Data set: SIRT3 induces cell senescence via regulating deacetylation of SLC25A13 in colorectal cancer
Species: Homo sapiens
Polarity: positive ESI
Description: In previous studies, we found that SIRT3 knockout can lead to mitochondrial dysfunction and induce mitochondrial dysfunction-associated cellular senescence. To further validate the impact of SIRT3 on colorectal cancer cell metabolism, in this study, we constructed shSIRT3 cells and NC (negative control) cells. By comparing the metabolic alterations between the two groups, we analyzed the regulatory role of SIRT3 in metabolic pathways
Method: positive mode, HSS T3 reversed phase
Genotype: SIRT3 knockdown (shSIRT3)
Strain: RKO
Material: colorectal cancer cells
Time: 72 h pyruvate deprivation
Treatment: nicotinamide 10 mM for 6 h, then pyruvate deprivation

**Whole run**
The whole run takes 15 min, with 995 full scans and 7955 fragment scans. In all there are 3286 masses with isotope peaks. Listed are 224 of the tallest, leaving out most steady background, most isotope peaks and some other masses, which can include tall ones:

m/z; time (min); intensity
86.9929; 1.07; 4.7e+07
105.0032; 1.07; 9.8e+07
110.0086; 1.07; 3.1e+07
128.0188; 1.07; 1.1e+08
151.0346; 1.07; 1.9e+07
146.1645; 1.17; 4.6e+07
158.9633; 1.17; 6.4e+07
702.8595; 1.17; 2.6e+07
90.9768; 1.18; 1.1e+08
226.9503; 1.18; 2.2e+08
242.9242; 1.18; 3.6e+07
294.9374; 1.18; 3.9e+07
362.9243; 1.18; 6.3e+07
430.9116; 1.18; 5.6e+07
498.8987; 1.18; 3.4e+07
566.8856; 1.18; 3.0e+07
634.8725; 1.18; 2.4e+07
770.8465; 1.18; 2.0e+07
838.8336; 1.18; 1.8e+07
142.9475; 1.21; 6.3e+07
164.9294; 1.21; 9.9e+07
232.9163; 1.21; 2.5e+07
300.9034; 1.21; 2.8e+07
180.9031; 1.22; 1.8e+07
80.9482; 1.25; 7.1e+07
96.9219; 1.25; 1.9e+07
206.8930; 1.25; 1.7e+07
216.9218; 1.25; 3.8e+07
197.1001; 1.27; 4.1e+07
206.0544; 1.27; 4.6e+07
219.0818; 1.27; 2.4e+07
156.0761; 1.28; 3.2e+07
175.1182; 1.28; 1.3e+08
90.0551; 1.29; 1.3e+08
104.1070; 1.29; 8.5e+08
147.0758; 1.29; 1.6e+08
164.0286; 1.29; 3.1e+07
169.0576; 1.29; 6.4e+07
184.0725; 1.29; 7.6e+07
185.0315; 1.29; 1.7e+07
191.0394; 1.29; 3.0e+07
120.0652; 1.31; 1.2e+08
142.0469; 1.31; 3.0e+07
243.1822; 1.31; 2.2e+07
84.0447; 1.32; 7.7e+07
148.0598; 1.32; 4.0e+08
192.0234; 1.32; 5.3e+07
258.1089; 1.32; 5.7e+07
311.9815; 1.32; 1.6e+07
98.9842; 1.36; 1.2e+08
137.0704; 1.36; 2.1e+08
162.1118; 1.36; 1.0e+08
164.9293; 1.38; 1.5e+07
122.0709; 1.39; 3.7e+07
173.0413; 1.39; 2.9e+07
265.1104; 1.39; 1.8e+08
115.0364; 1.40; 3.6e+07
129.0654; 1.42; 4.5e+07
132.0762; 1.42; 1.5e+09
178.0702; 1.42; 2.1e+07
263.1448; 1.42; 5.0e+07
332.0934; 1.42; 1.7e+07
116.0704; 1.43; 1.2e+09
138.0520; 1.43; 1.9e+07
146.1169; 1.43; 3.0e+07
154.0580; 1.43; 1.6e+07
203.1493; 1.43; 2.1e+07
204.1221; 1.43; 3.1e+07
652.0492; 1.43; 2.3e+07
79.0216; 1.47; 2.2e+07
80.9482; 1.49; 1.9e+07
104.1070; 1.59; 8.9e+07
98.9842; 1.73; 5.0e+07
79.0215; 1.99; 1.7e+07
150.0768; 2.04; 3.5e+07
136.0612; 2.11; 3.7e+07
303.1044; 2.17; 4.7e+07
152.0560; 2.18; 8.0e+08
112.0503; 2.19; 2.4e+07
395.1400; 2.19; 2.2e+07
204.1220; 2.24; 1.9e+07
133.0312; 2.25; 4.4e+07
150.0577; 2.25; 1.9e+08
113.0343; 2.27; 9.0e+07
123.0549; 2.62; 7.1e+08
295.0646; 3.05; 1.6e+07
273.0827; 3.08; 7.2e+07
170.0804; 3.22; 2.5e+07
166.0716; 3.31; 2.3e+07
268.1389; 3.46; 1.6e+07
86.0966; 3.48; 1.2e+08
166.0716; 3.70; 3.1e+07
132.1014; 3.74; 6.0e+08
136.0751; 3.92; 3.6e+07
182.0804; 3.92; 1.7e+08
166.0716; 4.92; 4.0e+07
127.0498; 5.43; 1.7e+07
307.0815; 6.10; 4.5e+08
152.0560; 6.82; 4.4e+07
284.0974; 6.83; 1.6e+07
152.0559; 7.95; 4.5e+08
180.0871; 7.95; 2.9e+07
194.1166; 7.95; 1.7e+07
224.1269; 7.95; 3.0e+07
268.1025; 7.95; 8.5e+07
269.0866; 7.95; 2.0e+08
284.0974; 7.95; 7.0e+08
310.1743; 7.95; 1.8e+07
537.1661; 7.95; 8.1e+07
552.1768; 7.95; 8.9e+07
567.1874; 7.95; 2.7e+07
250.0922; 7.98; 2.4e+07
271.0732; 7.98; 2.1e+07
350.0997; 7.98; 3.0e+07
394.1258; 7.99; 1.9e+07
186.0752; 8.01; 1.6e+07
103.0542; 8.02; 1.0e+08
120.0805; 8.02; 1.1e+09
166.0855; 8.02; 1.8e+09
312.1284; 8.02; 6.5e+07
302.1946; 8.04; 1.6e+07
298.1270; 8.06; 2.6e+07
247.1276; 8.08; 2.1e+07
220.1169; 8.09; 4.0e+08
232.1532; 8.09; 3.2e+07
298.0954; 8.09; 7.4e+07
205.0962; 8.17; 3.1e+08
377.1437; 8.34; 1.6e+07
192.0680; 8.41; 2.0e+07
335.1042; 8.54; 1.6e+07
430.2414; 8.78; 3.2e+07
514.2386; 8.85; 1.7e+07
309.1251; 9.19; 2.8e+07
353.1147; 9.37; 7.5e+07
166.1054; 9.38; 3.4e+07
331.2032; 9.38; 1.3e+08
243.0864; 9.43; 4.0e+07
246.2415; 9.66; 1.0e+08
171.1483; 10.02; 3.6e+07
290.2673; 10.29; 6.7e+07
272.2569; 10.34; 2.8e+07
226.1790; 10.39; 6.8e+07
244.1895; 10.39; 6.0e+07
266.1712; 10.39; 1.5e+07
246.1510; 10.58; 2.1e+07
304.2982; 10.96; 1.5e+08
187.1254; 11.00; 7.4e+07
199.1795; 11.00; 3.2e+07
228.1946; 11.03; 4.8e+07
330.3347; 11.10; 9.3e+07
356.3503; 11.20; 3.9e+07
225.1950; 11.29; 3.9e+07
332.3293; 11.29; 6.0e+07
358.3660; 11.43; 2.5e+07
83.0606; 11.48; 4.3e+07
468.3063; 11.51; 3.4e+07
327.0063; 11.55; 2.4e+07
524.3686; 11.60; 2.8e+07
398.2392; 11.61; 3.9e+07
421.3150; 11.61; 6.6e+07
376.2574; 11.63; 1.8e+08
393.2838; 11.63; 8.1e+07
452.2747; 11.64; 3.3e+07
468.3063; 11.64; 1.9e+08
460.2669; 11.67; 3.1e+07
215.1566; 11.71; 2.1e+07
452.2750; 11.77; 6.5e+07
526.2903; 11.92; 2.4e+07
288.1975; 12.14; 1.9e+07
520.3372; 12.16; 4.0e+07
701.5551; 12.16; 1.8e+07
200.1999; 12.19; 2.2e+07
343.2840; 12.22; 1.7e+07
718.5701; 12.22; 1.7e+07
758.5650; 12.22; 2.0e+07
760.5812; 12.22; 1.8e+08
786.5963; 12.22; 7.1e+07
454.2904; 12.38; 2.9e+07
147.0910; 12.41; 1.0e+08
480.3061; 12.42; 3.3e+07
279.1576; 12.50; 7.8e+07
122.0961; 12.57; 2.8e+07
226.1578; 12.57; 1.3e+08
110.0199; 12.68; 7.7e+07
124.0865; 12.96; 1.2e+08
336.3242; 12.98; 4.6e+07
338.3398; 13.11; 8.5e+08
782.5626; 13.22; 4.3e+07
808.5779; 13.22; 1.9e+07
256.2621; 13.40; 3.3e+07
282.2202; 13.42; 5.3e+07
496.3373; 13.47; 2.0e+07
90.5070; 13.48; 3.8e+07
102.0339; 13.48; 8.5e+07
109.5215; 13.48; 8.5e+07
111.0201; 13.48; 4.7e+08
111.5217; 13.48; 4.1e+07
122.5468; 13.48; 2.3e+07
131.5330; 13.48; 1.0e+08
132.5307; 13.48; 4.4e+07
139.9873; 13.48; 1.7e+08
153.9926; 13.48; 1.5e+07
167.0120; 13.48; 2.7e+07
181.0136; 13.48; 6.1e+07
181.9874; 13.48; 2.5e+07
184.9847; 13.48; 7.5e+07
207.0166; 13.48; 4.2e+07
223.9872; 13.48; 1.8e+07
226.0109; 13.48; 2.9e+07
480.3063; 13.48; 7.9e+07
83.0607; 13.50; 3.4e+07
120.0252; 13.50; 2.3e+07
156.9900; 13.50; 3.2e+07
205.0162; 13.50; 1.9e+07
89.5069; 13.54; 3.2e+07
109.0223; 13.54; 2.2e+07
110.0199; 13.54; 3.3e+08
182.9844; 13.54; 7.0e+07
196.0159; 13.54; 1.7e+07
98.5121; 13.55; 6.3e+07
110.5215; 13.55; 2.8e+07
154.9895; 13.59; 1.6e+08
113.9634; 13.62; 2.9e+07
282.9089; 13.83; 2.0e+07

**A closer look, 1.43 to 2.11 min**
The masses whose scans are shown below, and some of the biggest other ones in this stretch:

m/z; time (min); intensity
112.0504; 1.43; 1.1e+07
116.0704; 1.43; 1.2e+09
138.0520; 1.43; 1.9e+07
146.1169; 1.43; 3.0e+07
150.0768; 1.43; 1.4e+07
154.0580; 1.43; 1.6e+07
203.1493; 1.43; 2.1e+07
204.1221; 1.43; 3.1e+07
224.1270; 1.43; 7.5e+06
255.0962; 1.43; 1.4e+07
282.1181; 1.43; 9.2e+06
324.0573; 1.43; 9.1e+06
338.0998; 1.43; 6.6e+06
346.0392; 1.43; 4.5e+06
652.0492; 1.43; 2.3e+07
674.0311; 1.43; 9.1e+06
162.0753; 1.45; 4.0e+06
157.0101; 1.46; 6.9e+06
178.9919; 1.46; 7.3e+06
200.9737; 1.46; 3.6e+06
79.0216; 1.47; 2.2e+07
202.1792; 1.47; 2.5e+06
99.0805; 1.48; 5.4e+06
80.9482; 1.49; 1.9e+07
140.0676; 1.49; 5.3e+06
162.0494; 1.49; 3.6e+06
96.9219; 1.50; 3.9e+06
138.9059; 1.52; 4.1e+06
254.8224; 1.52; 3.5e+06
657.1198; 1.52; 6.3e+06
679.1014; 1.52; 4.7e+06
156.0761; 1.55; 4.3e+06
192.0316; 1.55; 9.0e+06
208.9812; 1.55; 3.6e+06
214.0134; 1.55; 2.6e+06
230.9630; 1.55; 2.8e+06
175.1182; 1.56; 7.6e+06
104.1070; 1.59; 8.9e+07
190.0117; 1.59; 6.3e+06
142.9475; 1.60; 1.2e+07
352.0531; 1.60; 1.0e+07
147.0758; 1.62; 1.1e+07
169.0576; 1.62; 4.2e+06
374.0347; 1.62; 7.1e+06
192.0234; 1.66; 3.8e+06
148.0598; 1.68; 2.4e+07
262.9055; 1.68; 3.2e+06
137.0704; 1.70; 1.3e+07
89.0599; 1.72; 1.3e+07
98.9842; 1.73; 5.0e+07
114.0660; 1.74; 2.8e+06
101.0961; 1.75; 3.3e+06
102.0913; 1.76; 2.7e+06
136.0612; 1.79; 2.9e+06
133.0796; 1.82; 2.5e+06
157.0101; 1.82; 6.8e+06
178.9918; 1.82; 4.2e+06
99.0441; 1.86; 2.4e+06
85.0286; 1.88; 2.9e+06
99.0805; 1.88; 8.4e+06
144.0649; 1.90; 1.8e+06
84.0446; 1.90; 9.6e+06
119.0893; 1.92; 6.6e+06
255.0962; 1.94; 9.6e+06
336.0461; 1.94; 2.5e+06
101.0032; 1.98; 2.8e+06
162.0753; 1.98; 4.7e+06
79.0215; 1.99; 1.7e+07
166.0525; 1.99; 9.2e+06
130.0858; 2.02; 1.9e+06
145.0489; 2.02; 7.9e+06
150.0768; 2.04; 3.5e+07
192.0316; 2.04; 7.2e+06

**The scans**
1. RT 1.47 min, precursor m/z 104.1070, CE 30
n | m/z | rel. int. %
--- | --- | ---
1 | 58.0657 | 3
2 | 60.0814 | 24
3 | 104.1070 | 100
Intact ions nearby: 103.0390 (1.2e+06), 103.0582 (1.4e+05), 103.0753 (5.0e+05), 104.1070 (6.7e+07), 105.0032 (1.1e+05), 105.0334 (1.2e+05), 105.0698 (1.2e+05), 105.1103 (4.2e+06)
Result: Losses from the precursor: C2H6O to 58.0657. Peaks explained: 60.0814 C3H10N+, 58.0657 C3H8N+. Tentatively Choline, C[N+](C)(C)CCO (C5H14NO, [M]+). Estimated probability 0.69.
Structure candidates for C5H14NO [M]+, most likely first: Choline, C[N+](C)(C)CCO: 69% | none of these: 31%

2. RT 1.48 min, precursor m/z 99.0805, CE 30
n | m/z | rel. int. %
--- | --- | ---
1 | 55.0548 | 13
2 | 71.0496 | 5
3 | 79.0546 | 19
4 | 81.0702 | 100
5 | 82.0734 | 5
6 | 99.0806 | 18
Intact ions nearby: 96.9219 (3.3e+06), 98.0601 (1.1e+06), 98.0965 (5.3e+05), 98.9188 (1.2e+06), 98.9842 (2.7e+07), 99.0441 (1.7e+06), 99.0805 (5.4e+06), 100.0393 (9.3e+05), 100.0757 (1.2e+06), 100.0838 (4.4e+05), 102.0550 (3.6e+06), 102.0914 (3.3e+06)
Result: Losses from the precursor: H2O to 81.0702. By mass alone: 81.0702 C6H9+. The spectrum may be mixed.

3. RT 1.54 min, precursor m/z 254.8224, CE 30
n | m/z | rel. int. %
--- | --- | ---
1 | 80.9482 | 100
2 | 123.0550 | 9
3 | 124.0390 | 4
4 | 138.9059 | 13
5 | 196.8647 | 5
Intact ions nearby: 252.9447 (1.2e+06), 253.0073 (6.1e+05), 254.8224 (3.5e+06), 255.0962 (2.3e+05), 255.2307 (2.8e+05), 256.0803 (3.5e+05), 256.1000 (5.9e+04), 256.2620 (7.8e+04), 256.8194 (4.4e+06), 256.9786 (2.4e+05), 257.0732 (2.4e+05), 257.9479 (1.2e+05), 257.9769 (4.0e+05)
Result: Probably not a sample metabolite as such: salt cluster ion, Cl4Na5+. Estimated probability 0.97.

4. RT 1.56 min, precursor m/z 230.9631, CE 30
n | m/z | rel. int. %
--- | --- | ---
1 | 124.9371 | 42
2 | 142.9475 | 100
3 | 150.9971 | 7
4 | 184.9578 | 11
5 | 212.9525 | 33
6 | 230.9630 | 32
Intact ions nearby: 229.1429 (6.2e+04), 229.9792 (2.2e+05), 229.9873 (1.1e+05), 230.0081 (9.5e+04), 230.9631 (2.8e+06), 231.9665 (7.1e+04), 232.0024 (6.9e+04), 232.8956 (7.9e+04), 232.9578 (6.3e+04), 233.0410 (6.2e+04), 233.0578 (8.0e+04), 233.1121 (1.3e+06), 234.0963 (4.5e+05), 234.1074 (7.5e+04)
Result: Reads as inorganic or metal-containing ion. Estimated probability 0.65.

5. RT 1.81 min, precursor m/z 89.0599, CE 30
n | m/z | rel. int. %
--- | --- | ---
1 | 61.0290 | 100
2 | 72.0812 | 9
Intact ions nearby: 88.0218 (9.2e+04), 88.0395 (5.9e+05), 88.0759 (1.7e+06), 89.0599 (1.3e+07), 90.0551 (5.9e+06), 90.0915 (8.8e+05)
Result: Losses from the precursor: C2H4 to 61.0290. C4H9O2+; most likely C4H8O2 as [M+H]+. No structure assigned. Estimated probability 0.75.
Structure candidates for C4H8O2 [M+H]+, most likely first: Ethyl acetate, CCOC(C)=O: 41% | 2-methoxy-3-methyloxirane, COC1OC1C: 5% | 2-methyloxetan-2-ol, CC1(O)CCO1: 4% | none of these: 50%

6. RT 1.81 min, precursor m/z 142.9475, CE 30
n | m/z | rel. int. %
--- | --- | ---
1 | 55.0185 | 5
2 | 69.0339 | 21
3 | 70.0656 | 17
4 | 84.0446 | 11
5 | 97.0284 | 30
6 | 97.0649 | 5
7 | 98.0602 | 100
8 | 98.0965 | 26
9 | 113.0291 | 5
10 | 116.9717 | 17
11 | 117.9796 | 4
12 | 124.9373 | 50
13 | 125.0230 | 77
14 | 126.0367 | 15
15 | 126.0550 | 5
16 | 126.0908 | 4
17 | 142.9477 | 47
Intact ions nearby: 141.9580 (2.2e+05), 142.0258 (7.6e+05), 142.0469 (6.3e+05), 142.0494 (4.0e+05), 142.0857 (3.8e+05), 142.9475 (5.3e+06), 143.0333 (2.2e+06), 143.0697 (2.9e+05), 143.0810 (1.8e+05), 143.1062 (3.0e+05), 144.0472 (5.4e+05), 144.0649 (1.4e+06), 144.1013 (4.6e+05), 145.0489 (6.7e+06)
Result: Losses from the precursor: H2O to 124.9373.

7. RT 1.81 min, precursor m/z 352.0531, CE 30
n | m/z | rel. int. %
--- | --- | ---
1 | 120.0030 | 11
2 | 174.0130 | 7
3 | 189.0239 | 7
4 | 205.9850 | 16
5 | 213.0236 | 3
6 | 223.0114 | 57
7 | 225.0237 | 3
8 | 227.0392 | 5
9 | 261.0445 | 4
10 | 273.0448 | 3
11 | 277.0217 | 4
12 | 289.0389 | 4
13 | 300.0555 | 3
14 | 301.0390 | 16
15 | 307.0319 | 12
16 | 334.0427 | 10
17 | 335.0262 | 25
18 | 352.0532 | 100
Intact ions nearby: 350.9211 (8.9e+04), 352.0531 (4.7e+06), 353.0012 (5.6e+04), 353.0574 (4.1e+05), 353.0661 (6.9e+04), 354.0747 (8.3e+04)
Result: Losses from the precursor: H2O to 334.0427, CH3NO to 307.0319, C5H7NO3 to 223.0114.

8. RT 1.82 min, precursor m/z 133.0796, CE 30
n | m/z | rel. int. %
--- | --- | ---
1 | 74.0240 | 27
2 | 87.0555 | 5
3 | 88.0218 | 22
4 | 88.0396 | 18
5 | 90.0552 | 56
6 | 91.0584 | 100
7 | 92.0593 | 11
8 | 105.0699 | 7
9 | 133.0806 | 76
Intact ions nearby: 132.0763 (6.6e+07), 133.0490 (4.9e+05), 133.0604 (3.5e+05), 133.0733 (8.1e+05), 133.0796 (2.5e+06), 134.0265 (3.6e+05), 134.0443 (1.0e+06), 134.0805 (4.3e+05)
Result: Losses from the precursor: C2H7N to 88.0218. Composition C4H10N3O2+; not identified further. The selected precursor is its M+1 isotope peak.

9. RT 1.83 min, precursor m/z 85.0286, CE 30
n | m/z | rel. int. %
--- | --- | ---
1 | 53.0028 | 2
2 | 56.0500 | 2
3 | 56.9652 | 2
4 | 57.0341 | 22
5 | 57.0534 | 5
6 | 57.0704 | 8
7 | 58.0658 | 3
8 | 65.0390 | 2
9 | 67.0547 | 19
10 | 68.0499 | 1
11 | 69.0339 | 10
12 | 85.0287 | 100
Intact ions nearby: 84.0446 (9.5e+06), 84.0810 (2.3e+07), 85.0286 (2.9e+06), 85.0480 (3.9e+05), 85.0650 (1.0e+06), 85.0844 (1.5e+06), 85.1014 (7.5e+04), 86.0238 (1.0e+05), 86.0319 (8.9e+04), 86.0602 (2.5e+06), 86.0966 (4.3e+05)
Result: Losses from the precursor: CO to 57.0341. By mass alone: 69.0339 C4H5O+. The spectrum may be mixed.

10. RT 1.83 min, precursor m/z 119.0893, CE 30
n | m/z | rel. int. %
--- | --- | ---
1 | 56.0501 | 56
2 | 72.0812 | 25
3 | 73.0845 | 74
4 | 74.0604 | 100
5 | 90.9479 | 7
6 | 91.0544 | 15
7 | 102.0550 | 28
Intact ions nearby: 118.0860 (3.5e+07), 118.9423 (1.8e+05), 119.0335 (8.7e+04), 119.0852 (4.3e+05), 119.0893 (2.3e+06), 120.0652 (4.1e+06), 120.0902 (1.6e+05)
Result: Losses from the precursor: CH2O2 to 73.0845.

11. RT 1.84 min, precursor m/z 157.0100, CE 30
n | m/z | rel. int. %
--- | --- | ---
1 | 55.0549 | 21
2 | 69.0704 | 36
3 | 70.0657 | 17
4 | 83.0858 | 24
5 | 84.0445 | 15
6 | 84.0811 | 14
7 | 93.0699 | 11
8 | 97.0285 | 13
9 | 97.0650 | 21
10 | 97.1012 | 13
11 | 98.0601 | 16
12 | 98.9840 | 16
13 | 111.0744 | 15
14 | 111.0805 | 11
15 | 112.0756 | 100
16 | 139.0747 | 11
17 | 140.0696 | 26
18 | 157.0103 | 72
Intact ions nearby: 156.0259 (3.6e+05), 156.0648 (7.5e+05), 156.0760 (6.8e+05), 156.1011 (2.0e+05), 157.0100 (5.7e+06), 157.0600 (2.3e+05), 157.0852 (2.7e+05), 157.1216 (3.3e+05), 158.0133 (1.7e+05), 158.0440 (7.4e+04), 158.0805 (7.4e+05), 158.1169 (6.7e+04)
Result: Unknown.

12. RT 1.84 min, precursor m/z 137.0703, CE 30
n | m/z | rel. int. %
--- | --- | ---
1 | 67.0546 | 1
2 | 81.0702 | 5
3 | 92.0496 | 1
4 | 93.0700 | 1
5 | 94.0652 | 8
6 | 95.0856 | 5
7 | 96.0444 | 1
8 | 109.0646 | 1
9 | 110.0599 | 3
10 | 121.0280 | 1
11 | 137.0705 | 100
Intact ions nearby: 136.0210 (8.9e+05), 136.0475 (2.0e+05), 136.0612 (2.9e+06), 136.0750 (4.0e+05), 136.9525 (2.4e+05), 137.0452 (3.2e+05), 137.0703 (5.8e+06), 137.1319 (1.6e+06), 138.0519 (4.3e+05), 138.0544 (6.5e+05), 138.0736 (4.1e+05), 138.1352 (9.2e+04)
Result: Losses from the precursor: HCN to 110.0599, HNCO to 94.0652. [M]+ of C7H9N2O, probably 1-Methylnicotinamide, C[n+]1cccc(C(N)=O)c1. Estimated probability 0.86. Class: Pyridines and derivatives.
Structure candidates for C7H9N2O [M]+, most likely first: 1-Methylnicotinamide, C[n+]1cccc(C(N)=O)c1: 86% | none of these: 14%

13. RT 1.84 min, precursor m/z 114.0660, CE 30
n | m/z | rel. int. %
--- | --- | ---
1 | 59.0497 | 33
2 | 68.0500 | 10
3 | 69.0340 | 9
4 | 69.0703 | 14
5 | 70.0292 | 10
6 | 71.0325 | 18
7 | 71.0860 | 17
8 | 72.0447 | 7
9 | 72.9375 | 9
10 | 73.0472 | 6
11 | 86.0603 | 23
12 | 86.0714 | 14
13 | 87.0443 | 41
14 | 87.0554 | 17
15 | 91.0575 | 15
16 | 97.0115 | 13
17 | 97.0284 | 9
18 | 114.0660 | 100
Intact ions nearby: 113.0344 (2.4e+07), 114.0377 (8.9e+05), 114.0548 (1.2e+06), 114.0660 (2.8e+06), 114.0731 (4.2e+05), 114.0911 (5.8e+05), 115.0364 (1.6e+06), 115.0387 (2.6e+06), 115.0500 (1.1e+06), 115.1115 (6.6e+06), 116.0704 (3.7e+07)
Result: Losses from the precursor: HCN to 87.0554, CO to 86.0714. Ion formula probably C4H8N3O+. This scan alone may not settle the call. The spectrum may be mixed.

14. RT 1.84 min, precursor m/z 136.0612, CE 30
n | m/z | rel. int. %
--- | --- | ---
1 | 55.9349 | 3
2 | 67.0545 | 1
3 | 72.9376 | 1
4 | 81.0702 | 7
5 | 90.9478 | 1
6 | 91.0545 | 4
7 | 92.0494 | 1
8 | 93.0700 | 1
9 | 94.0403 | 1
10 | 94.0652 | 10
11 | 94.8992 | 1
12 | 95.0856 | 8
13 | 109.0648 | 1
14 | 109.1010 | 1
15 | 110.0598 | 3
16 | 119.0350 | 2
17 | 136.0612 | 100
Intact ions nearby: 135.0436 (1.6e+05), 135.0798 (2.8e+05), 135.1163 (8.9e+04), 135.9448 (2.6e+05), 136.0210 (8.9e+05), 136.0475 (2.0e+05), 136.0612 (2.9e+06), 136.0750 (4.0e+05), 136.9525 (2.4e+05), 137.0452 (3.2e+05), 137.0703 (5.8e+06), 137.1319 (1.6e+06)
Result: Losses from the precursor: NH3 to 119.0350. Fragment formulas: 119.0350 C5H3N4+, 94.0403 C4H4N3+. Composition C5H6N5+; not identified further.

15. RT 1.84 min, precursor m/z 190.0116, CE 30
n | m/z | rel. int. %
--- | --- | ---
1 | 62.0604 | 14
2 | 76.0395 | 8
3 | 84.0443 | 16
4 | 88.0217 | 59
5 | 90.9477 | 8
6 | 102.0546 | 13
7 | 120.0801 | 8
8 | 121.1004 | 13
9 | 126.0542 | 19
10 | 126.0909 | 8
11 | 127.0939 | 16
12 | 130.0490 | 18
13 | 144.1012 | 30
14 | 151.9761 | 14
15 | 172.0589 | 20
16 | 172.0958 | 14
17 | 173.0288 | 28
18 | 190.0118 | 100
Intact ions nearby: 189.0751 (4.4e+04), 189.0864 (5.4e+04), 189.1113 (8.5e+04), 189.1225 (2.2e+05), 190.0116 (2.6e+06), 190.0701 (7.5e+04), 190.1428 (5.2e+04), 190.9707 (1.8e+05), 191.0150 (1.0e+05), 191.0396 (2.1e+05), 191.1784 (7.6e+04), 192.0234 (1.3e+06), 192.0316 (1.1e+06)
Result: Ion formula probably C5H5KN5O+. This ion alone may not settle the call. Much of the strong signal is not assigned to this ion.

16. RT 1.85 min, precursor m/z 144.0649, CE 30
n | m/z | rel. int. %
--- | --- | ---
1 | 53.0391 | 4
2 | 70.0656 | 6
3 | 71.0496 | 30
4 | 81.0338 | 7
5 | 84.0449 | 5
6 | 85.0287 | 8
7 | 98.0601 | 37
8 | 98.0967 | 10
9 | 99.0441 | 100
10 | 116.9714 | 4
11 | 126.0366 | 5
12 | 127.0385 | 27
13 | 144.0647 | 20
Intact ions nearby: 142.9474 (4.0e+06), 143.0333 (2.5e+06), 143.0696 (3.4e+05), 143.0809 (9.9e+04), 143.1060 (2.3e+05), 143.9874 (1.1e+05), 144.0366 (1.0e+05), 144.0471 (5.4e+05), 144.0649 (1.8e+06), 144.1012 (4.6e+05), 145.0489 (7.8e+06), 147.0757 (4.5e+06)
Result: Assigned ions: 127.0385 C6H7O3+, 99.0441 C5H7O2+, 85.0287 C4H5O2+, 81.0338 C5H5O+, 71.0496 C4H7O+, 53.0391 C4H5+. Composition C6H10NO3+; not identified further. Estimated probability 1.00.

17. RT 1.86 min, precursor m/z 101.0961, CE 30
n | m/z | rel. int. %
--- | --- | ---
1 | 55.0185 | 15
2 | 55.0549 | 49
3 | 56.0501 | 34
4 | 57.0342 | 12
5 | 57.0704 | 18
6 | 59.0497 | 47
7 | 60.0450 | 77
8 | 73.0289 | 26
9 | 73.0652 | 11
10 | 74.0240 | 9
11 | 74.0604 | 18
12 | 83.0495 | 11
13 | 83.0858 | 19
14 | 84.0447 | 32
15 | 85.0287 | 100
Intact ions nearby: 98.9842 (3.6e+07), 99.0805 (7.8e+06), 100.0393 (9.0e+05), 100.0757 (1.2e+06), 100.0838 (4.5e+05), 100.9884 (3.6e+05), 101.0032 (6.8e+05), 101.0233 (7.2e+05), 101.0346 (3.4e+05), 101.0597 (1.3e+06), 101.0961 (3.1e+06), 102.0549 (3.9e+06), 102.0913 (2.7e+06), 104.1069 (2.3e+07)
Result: Losses from the precursor: C3H6 to 59.0497, C2H6O to 55.0549. Fragment formulas: 59.0497 C3H7O+, 55.0549 C4H7+. Composition C6H13O+; not identified further. Much of the strong signal is not assigned to this ion. The spectrum may be mixed.

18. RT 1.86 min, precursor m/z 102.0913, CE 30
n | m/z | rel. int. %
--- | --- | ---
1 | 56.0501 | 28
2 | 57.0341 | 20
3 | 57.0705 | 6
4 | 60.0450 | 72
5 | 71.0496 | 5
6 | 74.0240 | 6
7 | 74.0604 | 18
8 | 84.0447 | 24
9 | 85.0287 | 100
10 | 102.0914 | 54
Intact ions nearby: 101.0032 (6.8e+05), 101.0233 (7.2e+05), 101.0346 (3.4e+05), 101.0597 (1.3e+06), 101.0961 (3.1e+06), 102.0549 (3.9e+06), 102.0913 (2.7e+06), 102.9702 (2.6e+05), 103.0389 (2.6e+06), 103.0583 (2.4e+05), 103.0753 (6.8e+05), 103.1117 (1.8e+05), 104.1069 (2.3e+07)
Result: Losses from the precursor: C3H6 to 60.0450. Fragment formulas: 60.0450 C2H6NO+, 57.0341 C3H5O+, 56.0501 C3H6N+. Composition C5H12NO+; not identified further. Estimated probability 0.90. The spectrum may be mixed.

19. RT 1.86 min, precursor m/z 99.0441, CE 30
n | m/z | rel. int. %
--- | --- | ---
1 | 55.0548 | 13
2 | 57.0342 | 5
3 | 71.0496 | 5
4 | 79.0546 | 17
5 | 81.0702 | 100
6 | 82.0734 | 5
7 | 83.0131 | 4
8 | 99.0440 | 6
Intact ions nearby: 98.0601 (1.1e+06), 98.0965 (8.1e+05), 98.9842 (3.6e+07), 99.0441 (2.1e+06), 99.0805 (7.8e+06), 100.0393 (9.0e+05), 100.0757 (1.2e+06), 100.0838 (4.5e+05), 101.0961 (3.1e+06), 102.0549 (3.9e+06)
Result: By mass alone: 71.0496 C4H7O+. The spectrum may be mixed.

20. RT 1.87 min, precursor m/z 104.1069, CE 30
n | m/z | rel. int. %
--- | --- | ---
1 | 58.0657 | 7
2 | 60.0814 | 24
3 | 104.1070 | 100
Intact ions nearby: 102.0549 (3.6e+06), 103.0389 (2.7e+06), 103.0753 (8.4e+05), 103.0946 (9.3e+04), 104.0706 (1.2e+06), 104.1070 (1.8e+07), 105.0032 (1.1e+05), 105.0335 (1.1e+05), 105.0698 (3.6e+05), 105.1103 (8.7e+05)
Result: Losses from the precursor: C2H6O to 58.0657. [M]+ of C5H14NO, probably Choline, C[N+](C)(C)CCO. Estimated probability 0.87. Class: Organonitrogen compounds. This scan alone may not settle the call.
Structure candidates for C5H14NO [M]+, most likely first: Choline, C[N+](C)(C)CCO: 87% | none of these: 13%

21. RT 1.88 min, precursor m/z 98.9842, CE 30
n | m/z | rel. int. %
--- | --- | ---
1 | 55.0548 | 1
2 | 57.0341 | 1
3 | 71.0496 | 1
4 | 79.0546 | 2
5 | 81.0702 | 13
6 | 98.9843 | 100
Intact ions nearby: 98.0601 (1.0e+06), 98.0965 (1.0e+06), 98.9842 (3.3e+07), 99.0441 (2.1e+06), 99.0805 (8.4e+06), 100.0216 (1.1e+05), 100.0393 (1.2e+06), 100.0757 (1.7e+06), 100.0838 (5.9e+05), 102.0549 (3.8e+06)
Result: No confident match or formula.

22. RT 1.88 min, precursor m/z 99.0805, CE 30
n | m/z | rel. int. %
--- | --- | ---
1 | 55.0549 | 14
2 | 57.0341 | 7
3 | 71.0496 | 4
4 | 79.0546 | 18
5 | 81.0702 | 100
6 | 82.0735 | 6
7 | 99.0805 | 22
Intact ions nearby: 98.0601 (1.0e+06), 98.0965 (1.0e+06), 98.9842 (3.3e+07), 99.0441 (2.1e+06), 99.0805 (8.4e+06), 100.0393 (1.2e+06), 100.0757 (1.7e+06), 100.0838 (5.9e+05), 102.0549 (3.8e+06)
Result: Losses from the precursor: H2O to 81.0702. Assigned ions: 81.0702 C6H9+, 55.0549 C4H7+. C6H11O+; most likely C6H10O as [M+H]+. No structure assigned. Estimated probability 0.79. The spectrum may be mixed.
Structure candidates for C6H10O [M+H]+, most likely first: Cyclohexanone, O=C1CCCCC1: 25% | 3-methylcyclopentanone, CC1CCC(=O)C1: 8% | 4-hexen-3-one, CC=CC(=O)CC: 7% | none of these: 60%

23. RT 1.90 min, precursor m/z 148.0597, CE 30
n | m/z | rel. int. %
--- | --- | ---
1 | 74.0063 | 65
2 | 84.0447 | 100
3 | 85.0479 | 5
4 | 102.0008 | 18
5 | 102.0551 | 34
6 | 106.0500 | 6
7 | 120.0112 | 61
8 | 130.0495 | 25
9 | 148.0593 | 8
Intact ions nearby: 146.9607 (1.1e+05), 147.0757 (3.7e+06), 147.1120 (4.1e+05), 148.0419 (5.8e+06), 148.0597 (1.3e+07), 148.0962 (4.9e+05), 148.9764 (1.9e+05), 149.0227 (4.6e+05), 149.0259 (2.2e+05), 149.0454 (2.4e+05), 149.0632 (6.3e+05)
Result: Losses from the precursor: H2O to 130.0495, CH2O2 to 102.0551, CH2O2 + H2O to 84.0447. [M+H]+ of C5H9NO4, probably glutamic acid, NC(CCC(=O)O)C(=O)O. Estimated probability 0.81. Class: Carboxylic acids and derivatives.
Structure candidates for C5H9NO4 [M+H]+, most likely first: glutamic acid, NC(CCC(=O)O)C(=O)O: 81% | 2-hydroxyglutaramic acid, NC(=O)CCC(O)C(=O)O: 4% | none of these: 15%

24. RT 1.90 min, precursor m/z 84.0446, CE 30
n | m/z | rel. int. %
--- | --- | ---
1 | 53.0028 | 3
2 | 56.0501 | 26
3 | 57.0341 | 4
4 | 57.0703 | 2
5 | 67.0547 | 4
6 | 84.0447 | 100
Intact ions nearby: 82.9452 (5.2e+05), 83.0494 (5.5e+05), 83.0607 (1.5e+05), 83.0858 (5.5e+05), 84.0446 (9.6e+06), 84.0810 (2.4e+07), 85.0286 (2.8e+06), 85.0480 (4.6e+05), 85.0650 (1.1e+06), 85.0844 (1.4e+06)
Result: Losses from the precursor: CO to 56.0501. Peaks explained: 57.0341 C3H5O+, 56.0501 C3H6N+, 53.0028 C3HO+. C4H6NO+; most likely C4H5NO as [M+H]+. No structure assigned. Estimated probability 0.75. The spectrum may be mixed.

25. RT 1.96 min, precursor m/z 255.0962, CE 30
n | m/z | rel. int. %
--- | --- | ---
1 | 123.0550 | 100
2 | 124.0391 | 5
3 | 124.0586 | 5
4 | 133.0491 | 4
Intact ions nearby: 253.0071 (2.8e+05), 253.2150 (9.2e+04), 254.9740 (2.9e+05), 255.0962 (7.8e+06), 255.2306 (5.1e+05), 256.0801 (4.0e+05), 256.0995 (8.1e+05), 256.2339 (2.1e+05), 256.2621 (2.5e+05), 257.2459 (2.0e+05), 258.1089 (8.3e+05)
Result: Putatively Nicotinamide riboside (C11H15N2O5, [M]+): NC(=O)c1ccc[n+](C2OC(CO)C(O)C2O)c1 Regioisomers cannot be ruled out by MS2. (Organic oxygen compounds > Organooxygen compounds)

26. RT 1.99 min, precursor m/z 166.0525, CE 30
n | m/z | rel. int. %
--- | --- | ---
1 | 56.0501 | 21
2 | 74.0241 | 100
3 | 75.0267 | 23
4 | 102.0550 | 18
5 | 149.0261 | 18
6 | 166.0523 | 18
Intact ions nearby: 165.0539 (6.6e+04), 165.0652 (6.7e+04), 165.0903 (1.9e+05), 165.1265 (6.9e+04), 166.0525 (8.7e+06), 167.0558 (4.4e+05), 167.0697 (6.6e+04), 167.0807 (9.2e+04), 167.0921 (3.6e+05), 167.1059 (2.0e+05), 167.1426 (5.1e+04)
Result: Level 2: Methionine sulfoxide | C5H11NO3S | [M+H]+ | CS(=O)CCC(N)C(=O)O. Compound class: Organic acids and derivatives > Carboxylic acids and derivatives.

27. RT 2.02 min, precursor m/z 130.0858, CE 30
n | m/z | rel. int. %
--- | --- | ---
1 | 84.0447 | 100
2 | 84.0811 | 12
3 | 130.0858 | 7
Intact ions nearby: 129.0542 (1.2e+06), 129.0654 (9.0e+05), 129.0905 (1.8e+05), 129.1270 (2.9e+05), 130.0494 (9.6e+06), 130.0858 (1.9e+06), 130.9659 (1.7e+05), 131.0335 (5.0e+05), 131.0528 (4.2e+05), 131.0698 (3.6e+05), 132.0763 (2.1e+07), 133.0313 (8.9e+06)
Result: C6H12NO2+; most likely C6H11NO2 as [M+H]+. No structure assigned. Estimated probability 0.95. Class: Carboxylic acids and derivatives.
Structure candidates for C6H11NO2 [M+H]+, most likely first: Pipecolic acid, O=C(O)C1CCCCN1: 33% | none of these: 67%

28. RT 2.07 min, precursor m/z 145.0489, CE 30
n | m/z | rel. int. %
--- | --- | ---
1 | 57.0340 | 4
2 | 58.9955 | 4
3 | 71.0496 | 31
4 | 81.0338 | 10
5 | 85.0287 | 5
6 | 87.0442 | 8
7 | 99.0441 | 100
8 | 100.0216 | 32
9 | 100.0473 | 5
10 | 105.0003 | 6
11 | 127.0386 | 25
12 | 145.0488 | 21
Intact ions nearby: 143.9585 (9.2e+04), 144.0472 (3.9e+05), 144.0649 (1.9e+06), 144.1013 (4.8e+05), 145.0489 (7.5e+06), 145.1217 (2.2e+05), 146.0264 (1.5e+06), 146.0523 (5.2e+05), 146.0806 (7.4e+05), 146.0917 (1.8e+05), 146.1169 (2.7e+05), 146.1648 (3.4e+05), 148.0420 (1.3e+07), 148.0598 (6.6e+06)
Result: Composition C6H9O4+; not identified further. Possibly formed in the source. Estimated probability 1.00.

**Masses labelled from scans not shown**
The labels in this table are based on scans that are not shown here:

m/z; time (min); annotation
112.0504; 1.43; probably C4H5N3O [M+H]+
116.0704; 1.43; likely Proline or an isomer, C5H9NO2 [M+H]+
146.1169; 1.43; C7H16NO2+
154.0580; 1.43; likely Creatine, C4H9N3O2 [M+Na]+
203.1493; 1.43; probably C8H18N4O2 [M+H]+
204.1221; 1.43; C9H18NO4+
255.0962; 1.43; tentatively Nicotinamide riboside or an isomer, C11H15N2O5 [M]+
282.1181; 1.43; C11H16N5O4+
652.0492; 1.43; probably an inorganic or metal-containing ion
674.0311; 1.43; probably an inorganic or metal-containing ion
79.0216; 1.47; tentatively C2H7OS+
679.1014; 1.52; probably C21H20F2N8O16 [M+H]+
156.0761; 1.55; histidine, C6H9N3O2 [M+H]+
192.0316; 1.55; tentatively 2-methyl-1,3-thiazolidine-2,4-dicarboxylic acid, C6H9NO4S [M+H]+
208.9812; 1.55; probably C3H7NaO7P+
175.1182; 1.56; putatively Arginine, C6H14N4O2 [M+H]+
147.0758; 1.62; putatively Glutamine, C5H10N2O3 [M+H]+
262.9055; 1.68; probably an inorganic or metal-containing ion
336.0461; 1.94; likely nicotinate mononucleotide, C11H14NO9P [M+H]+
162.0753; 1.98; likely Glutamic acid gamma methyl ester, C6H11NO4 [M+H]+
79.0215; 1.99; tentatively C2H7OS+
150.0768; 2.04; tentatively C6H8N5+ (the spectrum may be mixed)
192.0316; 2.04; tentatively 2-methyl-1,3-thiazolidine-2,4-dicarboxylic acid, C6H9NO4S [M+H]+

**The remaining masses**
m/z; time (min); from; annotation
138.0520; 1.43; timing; probably [M+Na]+ of the molecule that gives 116.0704 (likely Proline or an isomer)
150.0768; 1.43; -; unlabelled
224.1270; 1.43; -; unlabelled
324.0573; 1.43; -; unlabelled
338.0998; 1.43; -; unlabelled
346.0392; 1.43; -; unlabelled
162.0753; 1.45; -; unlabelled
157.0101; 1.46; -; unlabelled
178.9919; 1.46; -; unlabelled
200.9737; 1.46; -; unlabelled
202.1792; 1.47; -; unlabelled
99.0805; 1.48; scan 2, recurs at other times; unlabelled (perhaps background, or a peak's tail)
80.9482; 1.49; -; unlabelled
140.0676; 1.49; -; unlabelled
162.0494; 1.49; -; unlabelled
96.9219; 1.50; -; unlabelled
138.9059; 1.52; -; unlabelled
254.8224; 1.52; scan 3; probably a salt cluster ion
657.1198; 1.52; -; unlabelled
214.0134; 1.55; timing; probably [M+Na]+ of the molecule that gives 192.0316 (C6H9NO4S)
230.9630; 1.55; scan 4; probably an inorganic or metal-containing ion
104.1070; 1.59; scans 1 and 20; likely Choline, C5H14NO [M]+
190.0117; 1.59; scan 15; tentatively C5H5KN5O+ (the spectrum may be mixed)
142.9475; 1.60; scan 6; unlabelled
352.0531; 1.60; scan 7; unlabelled
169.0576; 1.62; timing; probably [M+Na]+ of the molecule that gives 147.0758 (putatively Glutamine)
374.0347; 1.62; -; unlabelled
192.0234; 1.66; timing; probably [M+2Na-H]+ of the molecule that gives 148.0598 (likely glutamic acid)
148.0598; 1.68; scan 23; likely glutamic acid, C5H9NO4 [M+H]+
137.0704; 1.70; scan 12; likely 1-Methylnicotinamide, C7H9N2O [M]+
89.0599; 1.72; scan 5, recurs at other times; probably C4H8O2 [M+H]+ (perhaps background, or a peak's tail)
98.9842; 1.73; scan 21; unlabelled
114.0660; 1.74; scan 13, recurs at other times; tentatively C4H8N3O+ (the spectrum may be mixed) (perhaps background, or a peak's tail)
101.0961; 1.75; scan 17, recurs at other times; probably C6H13O+ (the spectrum may be mixed) (perhaps background, or a peak's tail)
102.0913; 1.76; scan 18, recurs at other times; C5H12NO+ (the spectrum may be mixed) (perhaps background, or a peak's tail)
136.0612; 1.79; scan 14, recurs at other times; probably C5H6N5+ (perhaps background, or a peak's tail)
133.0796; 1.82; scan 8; perhaps an isotope peak of C4H10N3O2+
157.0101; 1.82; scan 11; unlabelled
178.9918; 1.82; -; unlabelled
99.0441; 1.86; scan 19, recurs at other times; unlabelled (perhaps background, or a peak's tail)
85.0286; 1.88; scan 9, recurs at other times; unlabelled (perhaps background, or a peak's tail)
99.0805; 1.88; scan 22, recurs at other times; probably C6H10O [M+H]+ (the spectrum may be mixed) (perhaps background, or a peak's tail)
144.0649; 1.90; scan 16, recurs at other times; C6H10NO3+ (perhaps background, or a peak's tail)
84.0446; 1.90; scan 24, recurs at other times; probably C4H5NO [M+H]+ (the spectrum may be mixed) (perhaps background, or a peak's tail)
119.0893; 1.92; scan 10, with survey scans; probably an isotope peak of 118.0860
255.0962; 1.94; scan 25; putatively Nicotinamide riboside, C11H15N2O5 [M]+
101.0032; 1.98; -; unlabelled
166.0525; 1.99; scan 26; putatively Methionine sulfoxide, C5H11NO3S [M+H]+
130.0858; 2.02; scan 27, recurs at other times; probably C6H11NO2 [M+H]+ (perhaps background, or a peak's tail)
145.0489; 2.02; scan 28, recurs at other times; C6H9O4+ (perhaps background, or a peak's tail)

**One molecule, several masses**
- At 1.43 min, 2 masses probably come from one molecule, likely Proline or an isomer (C5H9NO2): 116.0704 [M+H]+ and 138.0520 [M+Na]+.
- At 1.55 min, 2 masses probably come from one molecule, tentatively 2-methyl-1,3-thiazolidine-2,4-dicarboxylic acid (C6H9NO4S): 192.0316 [M+H]+ and 214.0134 [M+Na]+.
- At 1.62 min, 2 masses probably come from one molecule, putatively Glutamine (C5H10N2O3): 147.0758 [M+H]+ and 169.0576 [M+Na]+.
- At 1.68 min, 2 masses probably come from one molecule, likely glutamic acid (C5H9NO4): 148.0598 [M+H]+ and 192.0234 [M+2Na-H]+.